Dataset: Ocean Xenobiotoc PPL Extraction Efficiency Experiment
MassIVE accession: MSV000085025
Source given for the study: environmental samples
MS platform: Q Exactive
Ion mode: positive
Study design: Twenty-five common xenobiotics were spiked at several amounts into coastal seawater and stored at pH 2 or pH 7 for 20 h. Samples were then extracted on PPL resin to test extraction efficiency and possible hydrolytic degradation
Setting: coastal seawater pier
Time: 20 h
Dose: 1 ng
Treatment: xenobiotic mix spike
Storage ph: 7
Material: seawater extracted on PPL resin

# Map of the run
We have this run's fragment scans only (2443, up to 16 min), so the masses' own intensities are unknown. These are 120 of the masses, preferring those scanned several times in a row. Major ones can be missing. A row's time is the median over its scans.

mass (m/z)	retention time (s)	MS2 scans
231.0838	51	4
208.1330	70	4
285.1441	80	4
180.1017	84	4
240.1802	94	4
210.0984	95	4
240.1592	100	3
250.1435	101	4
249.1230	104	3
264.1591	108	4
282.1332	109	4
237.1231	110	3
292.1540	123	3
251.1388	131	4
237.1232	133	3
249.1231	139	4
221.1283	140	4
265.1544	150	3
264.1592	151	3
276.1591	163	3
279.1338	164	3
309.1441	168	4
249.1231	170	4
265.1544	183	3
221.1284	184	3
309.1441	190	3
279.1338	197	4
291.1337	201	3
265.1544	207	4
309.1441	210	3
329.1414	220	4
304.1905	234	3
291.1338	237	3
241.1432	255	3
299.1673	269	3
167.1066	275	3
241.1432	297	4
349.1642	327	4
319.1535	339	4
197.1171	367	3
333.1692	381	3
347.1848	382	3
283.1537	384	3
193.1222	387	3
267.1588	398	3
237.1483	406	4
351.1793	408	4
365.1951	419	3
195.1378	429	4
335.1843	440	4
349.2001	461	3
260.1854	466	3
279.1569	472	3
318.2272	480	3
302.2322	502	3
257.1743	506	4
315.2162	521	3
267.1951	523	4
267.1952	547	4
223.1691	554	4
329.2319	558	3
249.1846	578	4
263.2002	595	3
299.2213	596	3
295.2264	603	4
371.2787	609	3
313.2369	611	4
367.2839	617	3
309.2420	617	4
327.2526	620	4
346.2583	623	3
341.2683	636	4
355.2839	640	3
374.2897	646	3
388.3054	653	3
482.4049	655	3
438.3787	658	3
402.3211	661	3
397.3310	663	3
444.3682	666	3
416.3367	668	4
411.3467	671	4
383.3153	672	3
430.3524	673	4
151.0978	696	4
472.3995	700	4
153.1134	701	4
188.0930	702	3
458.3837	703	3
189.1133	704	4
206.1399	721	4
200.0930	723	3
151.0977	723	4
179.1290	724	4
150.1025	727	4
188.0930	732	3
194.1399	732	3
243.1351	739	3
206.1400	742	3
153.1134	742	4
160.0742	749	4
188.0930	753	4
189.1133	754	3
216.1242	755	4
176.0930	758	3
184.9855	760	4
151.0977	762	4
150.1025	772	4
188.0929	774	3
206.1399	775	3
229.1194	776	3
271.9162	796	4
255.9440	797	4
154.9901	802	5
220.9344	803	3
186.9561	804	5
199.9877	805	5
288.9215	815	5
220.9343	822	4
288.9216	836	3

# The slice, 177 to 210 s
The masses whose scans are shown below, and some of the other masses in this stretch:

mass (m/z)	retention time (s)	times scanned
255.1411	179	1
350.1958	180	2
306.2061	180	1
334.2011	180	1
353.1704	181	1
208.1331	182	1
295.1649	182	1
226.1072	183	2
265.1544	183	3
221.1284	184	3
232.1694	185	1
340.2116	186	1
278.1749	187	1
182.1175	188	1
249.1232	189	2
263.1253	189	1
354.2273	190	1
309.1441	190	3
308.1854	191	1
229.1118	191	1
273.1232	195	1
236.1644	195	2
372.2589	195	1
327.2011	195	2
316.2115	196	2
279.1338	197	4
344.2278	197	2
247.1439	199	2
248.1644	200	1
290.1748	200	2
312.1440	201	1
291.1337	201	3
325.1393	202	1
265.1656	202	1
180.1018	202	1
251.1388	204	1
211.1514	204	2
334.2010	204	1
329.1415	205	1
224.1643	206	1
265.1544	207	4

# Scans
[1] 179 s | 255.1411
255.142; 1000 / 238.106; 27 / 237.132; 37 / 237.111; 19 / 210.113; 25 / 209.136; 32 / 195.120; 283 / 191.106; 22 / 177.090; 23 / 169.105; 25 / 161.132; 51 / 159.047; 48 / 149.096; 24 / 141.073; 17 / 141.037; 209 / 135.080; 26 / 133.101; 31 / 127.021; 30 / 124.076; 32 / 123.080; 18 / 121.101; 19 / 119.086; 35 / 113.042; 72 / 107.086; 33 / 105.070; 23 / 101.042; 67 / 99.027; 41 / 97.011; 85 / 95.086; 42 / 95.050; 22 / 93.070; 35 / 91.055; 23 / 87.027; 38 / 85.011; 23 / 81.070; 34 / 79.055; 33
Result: Ion formula C14H23O2S+; adduct and structure open. Estimated probability 0.99.
Peaks: 79.055: C6H7+; 81.070: C6H9+; 85.011: C4H5S+; 87.027: C4H7S+; 91.055: C7H7+; 93.070: C7H9+; 95.050: C6H7O+; 95.086: C7H11+; 97.011: C5H5S+; 99.027: C5H7S+; 101.042: C5H9S+; 105.070: C8H9+; 107.086: C8H11+; 113.042: C6H9S+; 119.086: C9H11+; 127.021: C6H7OS+; 135.080: C9H11O+; 141.037: C7H9OS+; 141.073: C8H13S+; 149.096: C10H13O+; 159.047: C7H11O2S+ loss of C7H12; 161.132: C12H17+ loss of C2H6O2S; 169.105: C10H17S+ loss of C4H6O2; 177.090: C11H13O2+; 195.120: C12H19S+ loss of C2H4O2; 209.136: C13H21S+ loss of CH2O2; 255.142: C14H23O2S+ precursor

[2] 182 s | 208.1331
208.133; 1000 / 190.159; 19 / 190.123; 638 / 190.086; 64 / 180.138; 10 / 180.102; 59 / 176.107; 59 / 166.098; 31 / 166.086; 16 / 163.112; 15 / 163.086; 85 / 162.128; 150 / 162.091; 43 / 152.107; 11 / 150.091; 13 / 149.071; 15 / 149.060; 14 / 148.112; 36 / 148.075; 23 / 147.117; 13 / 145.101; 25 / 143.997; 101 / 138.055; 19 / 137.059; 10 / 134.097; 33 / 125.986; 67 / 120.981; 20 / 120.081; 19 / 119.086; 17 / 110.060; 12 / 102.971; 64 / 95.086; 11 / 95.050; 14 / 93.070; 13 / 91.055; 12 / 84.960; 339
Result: Best ion formula, uncertain: C12H18NO2+. Estimated probability 0.82.
Peaks: 134.097: C9H12N+ loss of C3H6O2; 148.112: C10H14N+ loss of C2H4O2; 162.091: C10H12NO+ loss of C2H6O; 162.128: C11H16N+ loss of CH2O2; 176.107: C11H14NO+ loss of CH4O; 180.102: C10H14NO2+ loss of C2H4; 190.123: C12H16NO+ loss of H2O; 208.133: C12H18NO2+ precursor

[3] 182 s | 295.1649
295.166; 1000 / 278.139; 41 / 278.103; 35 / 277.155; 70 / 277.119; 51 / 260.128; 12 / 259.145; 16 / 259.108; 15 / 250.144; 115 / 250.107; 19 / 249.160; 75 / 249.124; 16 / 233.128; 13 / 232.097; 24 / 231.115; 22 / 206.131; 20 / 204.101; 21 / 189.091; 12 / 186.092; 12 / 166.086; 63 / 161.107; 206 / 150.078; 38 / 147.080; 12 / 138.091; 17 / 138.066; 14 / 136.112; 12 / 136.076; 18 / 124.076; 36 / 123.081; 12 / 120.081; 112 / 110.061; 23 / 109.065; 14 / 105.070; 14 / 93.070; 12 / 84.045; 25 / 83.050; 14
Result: Ion formula C15H23N2O4+; adduct and structure open. Estimated probability 0.91.
Peaks: 83.050: C5H7O+; 84.045: C4H6NO+; 93.070: C7H9+; 105.070: C8H9+; 109.065: C7H9O+; 110.061: C6H8NO+; 120.081: C8H10N+; 124.076: C7H10NO+; 136.076: C8H10NO+; 136.112: C9H14N+; 138.091: C8H12NO+; 147.080: C10H11O+; 161.107: C10H13N2+; 166.086: C9H12NO2+; 186.092: C12H12NO+; 189.091: C12H13O2+; 232.097: C13H14NO3+; 233.128: C13H17N2O2+ loss of C2H6O2; 249.124: C13H17N2O3+ loss of C2H6O; 249.160: C14H21N2O2+ loss of CH2O2; 250.144: C14H20NO3+ loss of CH3NO; 259.145: C15H19N2O2+ loss of 2 H2O; 260.128: C15H18NO3+ loss of H2O + NH3; 277.155: C15H21N2O3+ loss of H2O; 278.139: C15H20NO4+ loss of NH3; 295.166: C15H23N2O4+ precursor

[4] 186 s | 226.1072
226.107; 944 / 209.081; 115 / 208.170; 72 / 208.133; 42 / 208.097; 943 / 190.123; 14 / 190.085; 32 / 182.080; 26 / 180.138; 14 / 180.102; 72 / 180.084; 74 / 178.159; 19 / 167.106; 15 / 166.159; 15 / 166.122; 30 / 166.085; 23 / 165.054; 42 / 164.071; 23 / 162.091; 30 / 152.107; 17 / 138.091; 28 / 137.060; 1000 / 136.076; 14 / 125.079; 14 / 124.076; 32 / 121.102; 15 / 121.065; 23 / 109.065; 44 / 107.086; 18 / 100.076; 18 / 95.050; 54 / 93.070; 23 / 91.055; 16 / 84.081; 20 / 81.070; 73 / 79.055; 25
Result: Ion C11H16NO4+, likely [M+H]+ of C11H15NO4; structure open. Estimated probability 0.89.
Peaks: 81.070: C6H9+; 95.050: C6H7O+; 109.065: C7H9O+; 137.060: C8H9O2+ loss of C3H7NO2; 165.054: C9H9O3+ loss of C2H7NO; 180.102: C10H14NO2+ loss of CH2O2; 208.097: C11H14NO3+ loss of H2O; 209.081: C11H13O4+ loss of NH3; 226.107: C11H16NO4+ precursor

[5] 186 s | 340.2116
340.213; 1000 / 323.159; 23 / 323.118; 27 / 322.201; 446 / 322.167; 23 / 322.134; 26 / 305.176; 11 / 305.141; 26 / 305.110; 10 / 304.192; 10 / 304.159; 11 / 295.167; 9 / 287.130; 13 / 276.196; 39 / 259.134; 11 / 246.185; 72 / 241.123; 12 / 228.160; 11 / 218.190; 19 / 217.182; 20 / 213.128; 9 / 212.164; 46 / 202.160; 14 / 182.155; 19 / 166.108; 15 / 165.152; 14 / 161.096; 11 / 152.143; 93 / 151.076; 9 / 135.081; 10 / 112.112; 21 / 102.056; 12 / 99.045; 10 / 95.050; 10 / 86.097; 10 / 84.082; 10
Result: Ion C18H30NO5+, likely [M+H]+ of C18H29NO5; structure open. Estimated probability 0.70.
Peaks: 112.112: C7H14N+; 152.143: C10H18N+; 182.155: C11H20NO+; 212.164: C12H22NO2+; 218.190: C15H24N+; 246.185: C16H24NO+ loss of C2H6O4; 276.196: C17H26NO2+ loss of CH2O2 + H2O; 322.201: C18H28NO4+ loss of H2O; 340.213: C18H30NO5+ precursor

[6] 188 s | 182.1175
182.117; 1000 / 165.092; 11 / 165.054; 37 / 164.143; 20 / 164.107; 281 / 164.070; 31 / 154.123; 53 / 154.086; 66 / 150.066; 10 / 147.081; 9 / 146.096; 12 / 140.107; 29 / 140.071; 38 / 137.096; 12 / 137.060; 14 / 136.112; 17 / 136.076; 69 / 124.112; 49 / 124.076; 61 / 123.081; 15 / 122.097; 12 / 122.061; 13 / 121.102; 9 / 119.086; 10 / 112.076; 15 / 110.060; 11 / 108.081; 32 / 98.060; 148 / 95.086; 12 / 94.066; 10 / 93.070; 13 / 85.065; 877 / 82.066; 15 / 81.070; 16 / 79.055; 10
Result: Ion formula C10H16NO2+; adduct and structure open. Estimated probability 1.00.
Peaks: 85.065: C5H9O+ loss of C5H7NO; 98.060: C5H8NO+ loss of C5H8O; 124.076: C7H10NO+ loss of C3H6O; 124.112: C8H14N+ loss of C2H2O2; 136.076: C8H10NO+ loss of C2H6O; 140.071: C7H10NO2+ loss of C3H6; 154.086: C8H12NO2+ loss of C2H4; 154.123: C9H16NO+ loss of CO; 164.107: C10H14NO+ loss of H2O; 182.117: C10H16NO2+ precursor

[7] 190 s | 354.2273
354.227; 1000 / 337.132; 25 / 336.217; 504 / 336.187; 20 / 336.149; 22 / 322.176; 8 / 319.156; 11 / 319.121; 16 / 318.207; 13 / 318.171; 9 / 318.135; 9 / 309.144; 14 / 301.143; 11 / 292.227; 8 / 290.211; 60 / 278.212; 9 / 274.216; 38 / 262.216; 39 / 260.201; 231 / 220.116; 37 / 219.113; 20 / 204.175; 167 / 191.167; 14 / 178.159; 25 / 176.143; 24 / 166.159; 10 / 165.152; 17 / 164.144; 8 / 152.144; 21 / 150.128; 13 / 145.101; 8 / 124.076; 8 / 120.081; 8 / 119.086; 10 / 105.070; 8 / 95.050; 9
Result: Ion C19H32NO5+, likely [M+H]+ of C19H31NO5; structure open. Estimated probability 0.90.
Peaks: 152.144: C10H18N+; 176.143: C12H18N+; 178.159: C12H20N+; 204.175: C14H22N+; 260.201: C17H26NO+ loss of C2H6O4; 262.216: C17H28NO+ loss of C2H4O4; 274.216: C18H28NO+ loss of CH4O4; 290.211: C18H28NO2+ loss of CH2O2 + H2O; 336.217: C19H30NO4+ loss of H2O; 354.227: C19H32NO5+ precursor

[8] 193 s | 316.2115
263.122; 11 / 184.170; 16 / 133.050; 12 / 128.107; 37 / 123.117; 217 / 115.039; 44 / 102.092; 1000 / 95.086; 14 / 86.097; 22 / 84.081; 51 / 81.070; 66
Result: Ion C16H30NO5+, likely [M+H]+ of C16H29NO5; structure open. Estimated probability 0.91. Likely class: Fatty Acyls.
Structure candidates for C16H29NO5 [M+H]+, most likely first: 0.11 COC(=O)CCC(=O)OCCN1C(C)(C)CC(O)CC1(C)C; 0.03 CC1(C)CC(OC(=O)CCCC(=O)O)CC(C)(C)N1CCO (in silico); 0.03 COC(=O)CCC(=O)OC1CC(C)(C)N(CCO)C(C)(C)C1 (in silico); 0.83 something else
Peaks: 81.070: C6H9+; 84.081: C5H10N+; 102.092: C5H12NO+; 115.039: C5H7O3+; 123.117: C9H15+

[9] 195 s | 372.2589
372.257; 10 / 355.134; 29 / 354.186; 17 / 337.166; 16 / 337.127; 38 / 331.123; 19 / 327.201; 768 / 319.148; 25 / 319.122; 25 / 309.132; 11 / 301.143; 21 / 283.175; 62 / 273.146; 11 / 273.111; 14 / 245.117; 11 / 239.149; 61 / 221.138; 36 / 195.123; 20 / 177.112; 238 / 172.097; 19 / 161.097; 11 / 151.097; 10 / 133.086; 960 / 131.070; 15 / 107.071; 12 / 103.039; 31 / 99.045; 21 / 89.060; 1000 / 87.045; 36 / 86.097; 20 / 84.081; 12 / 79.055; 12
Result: Ion C16H38NO8+, likely [M+NH4]+ of C16H34O8; structure open. Estimated probability 0.95. Likely class: Organooxygen compounds.
Structure candidates for C16H34O8 [M+NH4]+, most likely first: 0.20 CCOCCOCCOCCOCCOCCOCCOCCO; 0.80 something else
Peaks: 89.060: C4H9O2+; 177.112: C8H17O4+; 239.149: C10H23O6+; 283.175: C12H27O7+ loss of C4H11NO; 327.201: C14H31O8+ loss of C2H7N; 372.257: C16H38NO8+ precursor

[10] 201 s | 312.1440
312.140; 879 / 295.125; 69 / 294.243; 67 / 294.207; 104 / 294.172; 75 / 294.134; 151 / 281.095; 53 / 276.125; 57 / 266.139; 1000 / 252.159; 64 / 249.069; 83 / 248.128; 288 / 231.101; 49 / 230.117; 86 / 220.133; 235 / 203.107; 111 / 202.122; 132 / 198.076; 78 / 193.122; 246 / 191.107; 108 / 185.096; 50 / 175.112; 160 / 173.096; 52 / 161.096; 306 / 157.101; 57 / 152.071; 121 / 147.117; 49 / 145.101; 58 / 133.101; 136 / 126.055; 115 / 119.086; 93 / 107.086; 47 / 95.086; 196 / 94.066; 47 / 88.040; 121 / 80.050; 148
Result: [M+H]+, C15H21NO6, CC(=CC=CC(C)C(=O)O)C1CNC(C(=O)O)C1CC(=O)O, 3-Pyrrolidineacetic acid, 2-carboxy-4-[(1Z,3E,5R)-5-carboxy-1-methyl-1,3-hexadien-1-yl]-, (2S,3S,4S)- [level 2] No standard was run, so an isomer is possible. Class: Carboxylic acids and derivatives.
Peaks: 80.050: C5H6N+; 88.040: C3H6NO2+; 94.066: C6H8N+; 95.086: C7H11+; 119.086: C9H11+; 126.055: C6H8NO2+; 147.117: C11H15+; 152.071: C8H10NO2+; 157.101: C12H13+; 161.096: C11H13O+; 173.096: C12H13O+; 175.112: C12H15O+; 185.096: C13H13O+; 191.107: C12H15O2+; 193.122: C12H17O2+; 198.076: C9H12NO4+; 202.122: C13H16NO+; 203.107: C13H15O2+; 220.133: C13H18NO2+ loss of C2H4O4; 230.117: C14H16NO2+; 231.101: C14H15O3+; 248.128: C14H18NO3+ loss of CH2O2 + H2O; 266.139: C14H20NO4+ loss of CH2O2; 294.134: C15H20NO5+ loss of H2O

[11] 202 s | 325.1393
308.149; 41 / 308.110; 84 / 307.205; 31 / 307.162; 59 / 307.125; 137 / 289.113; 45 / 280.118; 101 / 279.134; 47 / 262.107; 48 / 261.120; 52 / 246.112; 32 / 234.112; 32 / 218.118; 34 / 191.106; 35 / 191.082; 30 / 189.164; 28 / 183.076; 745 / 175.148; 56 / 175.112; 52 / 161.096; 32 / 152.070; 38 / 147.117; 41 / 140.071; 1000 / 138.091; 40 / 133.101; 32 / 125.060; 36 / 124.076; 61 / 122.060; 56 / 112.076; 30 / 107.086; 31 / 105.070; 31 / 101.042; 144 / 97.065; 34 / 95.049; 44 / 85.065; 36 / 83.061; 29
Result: Ion C15H21N2O6+, likely [M+H]+ of C15H20N2O6; structure open. Estimated probability 0.84.
Peaks: 95.049: C6H7O+; 122.060: C7H8NO+; 124.076: C7H10NO+; 140.071: C7H10NO2+; 147.117: C11H15+; 175.112: C12H15O+; 175.148: C13H19+; 183.076: C8H11N2O3+; 279.134: C14H19N2O4+ loss of CH2O2; 280.118: C14H18NO5+ loss of CH3NO

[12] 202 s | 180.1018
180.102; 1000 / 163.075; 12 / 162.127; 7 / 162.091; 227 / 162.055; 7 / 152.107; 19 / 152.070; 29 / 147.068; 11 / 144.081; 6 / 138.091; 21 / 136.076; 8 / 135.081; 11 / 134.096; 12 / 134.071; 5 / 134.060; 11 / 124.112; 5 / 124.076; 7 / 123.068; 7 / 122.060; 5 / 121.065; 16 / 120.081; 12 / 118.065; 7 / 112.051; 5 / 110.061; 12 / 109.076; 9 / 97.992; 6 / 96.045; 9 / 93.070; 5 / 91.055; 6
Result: Ion C10H14NO2+, likely [M+H]+ of C10H13NO2; structure open. Estimated probability 0.78.
Peaks: 110.061: C6H8NO+ loss of C4H6O; 120.081: C8H10N+ loss of C2H4O2; 121.065: C8H9O+ loss of C2H5NO; 134.060: C8H8NO+ loss of C2H6O; 134.096: C9H12N+ loss of CH2O2; 135.081: C9H11O+ loss of CH3NO; 138.091: C8H12NO+ loss of C2H2O; 152.070: C8H10NO2+ loss of C2H4; 152.107: C9H14NO+ loss of CO; 162.091: C10H12NO+ loss of H2O; 163.075: C10H11O2+ loss of NH3; 180.102: C10H14NO2+ precursor

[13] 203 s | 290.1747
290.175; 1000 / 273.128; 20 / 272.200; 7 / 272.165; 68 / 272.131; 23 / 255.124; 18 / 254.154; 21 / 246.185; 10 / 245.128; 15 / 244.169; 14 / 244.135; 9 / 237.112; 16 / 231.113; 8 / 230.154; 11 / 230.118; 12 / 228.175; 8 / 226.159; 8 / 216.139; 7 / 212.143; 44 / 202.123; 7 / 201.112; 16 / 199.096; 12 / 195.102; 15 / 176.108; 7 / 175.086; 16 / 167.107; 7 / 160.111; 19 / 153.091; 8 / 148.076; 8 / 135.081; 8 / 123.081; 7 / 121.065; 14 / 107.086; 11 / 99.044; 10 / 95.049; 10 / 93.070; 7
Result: Best ion formula, uncertain: C17H24NO3+. Estimated probability 0.88.
Peaks: 93.070: C7H9+; 95.049: C6H7O+; 99.044: C5H7O2+; 107.086: C8H11+; 121.065: C8H9O+; 135.081: C9H11O+; 148.076: C9H10NO+; 153.091: C9H13O2+; 167.107: C10H15O2+; 176.108: C11H14NO+; 195.102: C11H15O3+ loss of C6H9N; 202.123: C13H16NO+ loss of C4H8O2; 212.143: C15H18N+ loss of C2H6O3; 216.139: C14H18NO+ loss of C3H6O2; 226.159: C16H20N+ loss of CH2O2 + H2O; 228.175: C16H22N+ loss of CH2O3; 230.118: C14H16NO2+ loss of C3H8O; 230.154: C15H20NO+ loss of C2H4O2; 246.185: C16H24NO+ loss of CO2; 254.154: C17H20NO+ loss of 2 H2O; 272.165: C17H22NO2+ loss of H2O; 290.175: C17H24NO3+ precursor

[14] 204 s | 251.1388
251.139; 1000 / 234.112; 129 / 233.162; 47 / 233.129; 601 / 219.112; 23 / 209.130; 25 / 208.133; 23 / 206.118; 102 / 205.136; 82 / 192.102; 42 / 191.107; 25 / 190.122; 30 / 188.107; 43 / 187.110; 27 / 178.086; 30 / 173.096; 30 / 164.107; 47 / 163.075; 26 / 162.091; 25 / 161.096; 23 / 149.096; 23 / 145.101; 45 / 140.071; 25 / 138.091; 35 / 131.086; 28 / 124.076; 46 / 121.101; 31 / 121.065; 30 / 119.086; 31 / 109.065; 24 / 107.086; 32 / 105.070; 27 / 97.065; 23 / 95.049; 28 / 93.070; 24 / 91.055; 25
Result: Ion formula C13H19N2O3+; adduct and structure open. Estimated probability 1.00.
Peaks: 91.055: C7H7+; 93.070: C7H9+; 95.049: C6H7O+; 105.070: C8H9+; 107.086: C8H11+; 119.086: C9H11+; 121.065: C8H9O+; 124.076: C7H10NO+; 131.086: C10H11+; 138.091: C8H12NO+; 140.071: C7H10NO2+; 162.091: C10H12NO+ loss of C3H7NO2; 163.075: C10H11O2+ loss of C3H8N2O; 164.107: C10H14NO+ loss of C3H5NO2; 173.096: C12H13O+ loss of CH6N2O2; 178.086: C10H12NO2+ loss of C3H7NO; 188.107: C12H14NO+ loss of CH5NO2; 190.122: C12H16NO+ loss of CH3NO2; 191.107: C12H15O2+ loss of CH4N2O; 192.102: C11H14NO2+ loss of C2H5NO; 206.118: C12H16NO2+ loss of CH3NO; 209.130: C11H17N2O2+ loss of C2H2O; 233.129: C13H17N2O2+ loss of H2O; 234.112: C13H16NO3+ loss of NH3; 251.139: C13H19N2O3+ precursor

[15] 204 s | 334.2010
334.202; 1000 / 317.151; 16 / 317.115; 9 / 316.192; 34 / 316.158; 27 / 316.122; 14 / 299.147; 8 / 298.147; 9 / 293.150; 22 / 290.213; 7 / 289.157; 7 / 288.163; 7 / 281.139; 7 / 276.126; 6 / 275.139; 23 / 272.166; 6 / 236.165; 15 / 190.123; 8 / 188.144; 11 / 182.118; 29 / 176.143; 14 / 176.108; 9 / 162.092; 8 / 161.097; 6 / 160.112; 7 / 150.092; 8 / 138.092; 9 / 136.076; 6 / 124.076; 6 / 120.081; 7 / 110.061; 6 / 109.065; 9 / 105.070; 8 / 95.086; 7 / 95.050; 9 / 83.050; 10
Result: Ion formula C19H28NO4+; adduct and structure open. Estimated probability 0.98.
Peaks: 83.050: C5H7O+; 95.050: C6H7O+; 95.086: C7H11+; 105.070: C8H9+; 109.065: C7H9O+; 110.061: C6H8NO+; 120.081: C8H10N+; 124.076: C7H10NO+; 136.076: C8H10NO+; 138.092: C8H12NO+; 150.092: C9H12NO+; 160.112: C11H14N+; 161.097: C11H13O+; 162.092: C10H12NO+; 176.108: C11H14NO+; 176.143: C12H18N+; 182.118: C10H16NO2+; 188.144: C13H18N+; 190.123: C12H16NO+; 236.165: C14H22NO2+ loss of C5H6O2; 272.166: C17H22NO2+ loss of C2H6O2; 290.213: C18H28NO2+ loss of CO2; 316.192: C19H26NO3+ loss of H2O; 334.202: C19H28NO4+ precursor

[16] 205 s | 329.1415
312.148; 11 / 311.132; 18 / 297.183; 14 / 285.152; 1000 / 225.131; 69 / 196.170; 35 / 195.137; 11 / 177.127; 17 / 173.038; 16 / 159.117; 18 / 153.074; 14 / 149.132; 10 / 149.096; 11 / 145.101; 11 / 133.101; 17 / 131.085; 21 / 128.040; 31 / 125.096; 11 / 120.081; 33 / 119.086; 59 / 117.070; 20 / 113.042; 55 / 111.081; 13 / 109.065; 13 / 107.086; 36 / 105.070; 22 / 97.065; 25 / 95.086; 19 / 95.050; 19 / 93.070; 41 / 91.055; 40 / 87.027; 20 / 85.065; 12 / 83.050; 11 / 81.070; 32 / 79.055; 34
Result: C16H25O5S+ fits the precursor's mass; [M+H]+ of C16H24O5S. Structure not assigned.
Peaks: 93.070: C7H9+; 113.042: C6H9S+; 119.086: C9H11+; 225.131: C13H21OS+; 285.152: C15H25O3S+ loss of CO2

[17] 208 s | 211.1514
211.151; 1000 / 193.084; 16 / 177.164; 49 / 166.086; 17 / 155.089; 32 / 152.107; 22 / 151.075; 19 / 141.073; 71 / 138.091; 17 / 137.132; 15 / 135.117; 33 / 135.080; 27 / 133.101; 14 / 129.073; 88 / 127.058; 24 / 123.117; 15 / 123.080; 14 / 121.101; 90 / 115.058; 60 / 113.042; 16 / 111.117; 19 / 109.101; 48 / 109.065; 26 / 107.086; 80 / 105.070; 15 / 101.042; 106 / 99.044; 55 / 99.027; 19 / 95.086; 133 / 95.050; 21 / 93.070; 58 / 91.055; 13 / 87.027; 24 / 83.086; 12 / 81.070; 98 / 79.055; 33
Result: Ion formula C13H23S+; adduct and structure open. Estimated probability 0.99.
Peaks: 79.055: C6H7+; 81.070: C6H9+; 83.086: C6H11+; 87.027: C4H7S+; 91.055: C7H7+; 93.070: C7H9+; 95.086: C7H11+; 99.027: C5H7S+; 101.042: C5H9S+; 105.070: C8H9+; 107.086: C8H11+; 109.101: C8H13+; 111.117: C8H15+; 113.042: C6H9S+ loss of C7H14; 115.058: C6H11S+ loss of C7H12; 123.117: C9H15+ loss of C4H8S; 127.058: C7H11S+ loss of C6H12; 129.073: C7H13S+ loss of C6H10; 135.117: C10H15+ loss of C3H8S; 137.132: C10H17+ loss of C3H6S; 141.073: C8H13S+ loss of C5H10; 155.089: C9H15S+ loss of C4H8; 177.164: C13H21+ loss of H2S; 211.151: C13H23S+ precursor

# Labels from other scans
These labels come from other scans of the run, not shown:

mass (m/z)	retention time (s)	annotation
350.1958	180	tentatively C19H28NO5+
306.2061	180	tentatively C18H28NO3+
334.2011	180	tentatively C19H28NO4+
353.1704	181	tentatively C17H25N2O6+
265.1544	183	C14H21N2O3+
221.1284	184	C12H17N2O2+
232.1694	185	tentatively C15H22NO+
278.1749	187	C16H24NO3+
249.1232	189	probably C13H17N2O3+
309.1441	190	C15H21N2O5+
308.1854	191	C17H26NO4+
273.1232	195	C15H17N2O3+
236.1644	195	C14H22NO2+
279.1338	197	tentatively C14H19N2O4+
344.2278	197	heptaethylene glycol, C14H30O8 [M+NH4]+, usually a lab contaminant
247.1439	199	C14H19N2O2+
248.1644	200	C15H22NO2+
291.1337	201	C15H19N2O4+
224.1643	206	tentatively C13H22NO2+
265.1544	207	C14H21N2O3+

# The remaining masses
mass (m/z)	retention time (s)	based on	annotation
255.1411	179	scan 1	C14H23O2S+
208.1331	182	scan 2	tentatively C12H18NO2+
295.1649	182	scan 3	C15H23N2O4+
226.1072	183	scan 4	probably C11H15NO4 [M+H]+
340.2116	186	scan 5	probably C18H29NO5 [M+H]+
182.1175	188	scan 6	C10H16NO2+
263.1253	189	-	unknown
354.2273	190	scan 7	probably C19H31NO5 [M+H]+
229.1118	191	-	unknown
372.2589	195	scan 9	probably C16H34O8 [M+NH4]+, in a PEG-type series, so probably a contaminant
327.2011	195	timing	probably [M+H]+ of the molecule that gives 344.2278 (heptaethylene glycol), usually a lab contaminant
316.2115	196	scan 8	probably C16H29NO5 [M+H]+
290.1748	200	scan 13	tentatively C17H24NO3+
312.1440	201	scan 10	putatively 3-Pyrrolidineacetic acid, 2-carboxy-4-[(1Z,3E,5R)-5-carboxy-1-methyl-1,3-hexadien-1-yl]-, (2S,3S,4S)-, C15H21NO6 [M+H]+
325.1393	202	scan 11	probably C15H20N2O6 [M+H]+
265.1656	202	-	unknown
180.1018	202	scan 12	probably C10H13NO2 [M+H]+
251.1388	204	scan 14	C13H19N2O3+
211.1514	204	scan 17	C13H23S+
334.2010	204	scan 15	C19H28NO4+
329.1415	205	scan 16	probably C16H24O5S [M+H]+

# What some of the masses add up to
- At 197 s, 2 masses probably come from one molecule, heptaethylene glycol (C14H30O8), usually a lab contaminant: 344.2278 [M+NH4]+ and 327.2011 [M+H]+.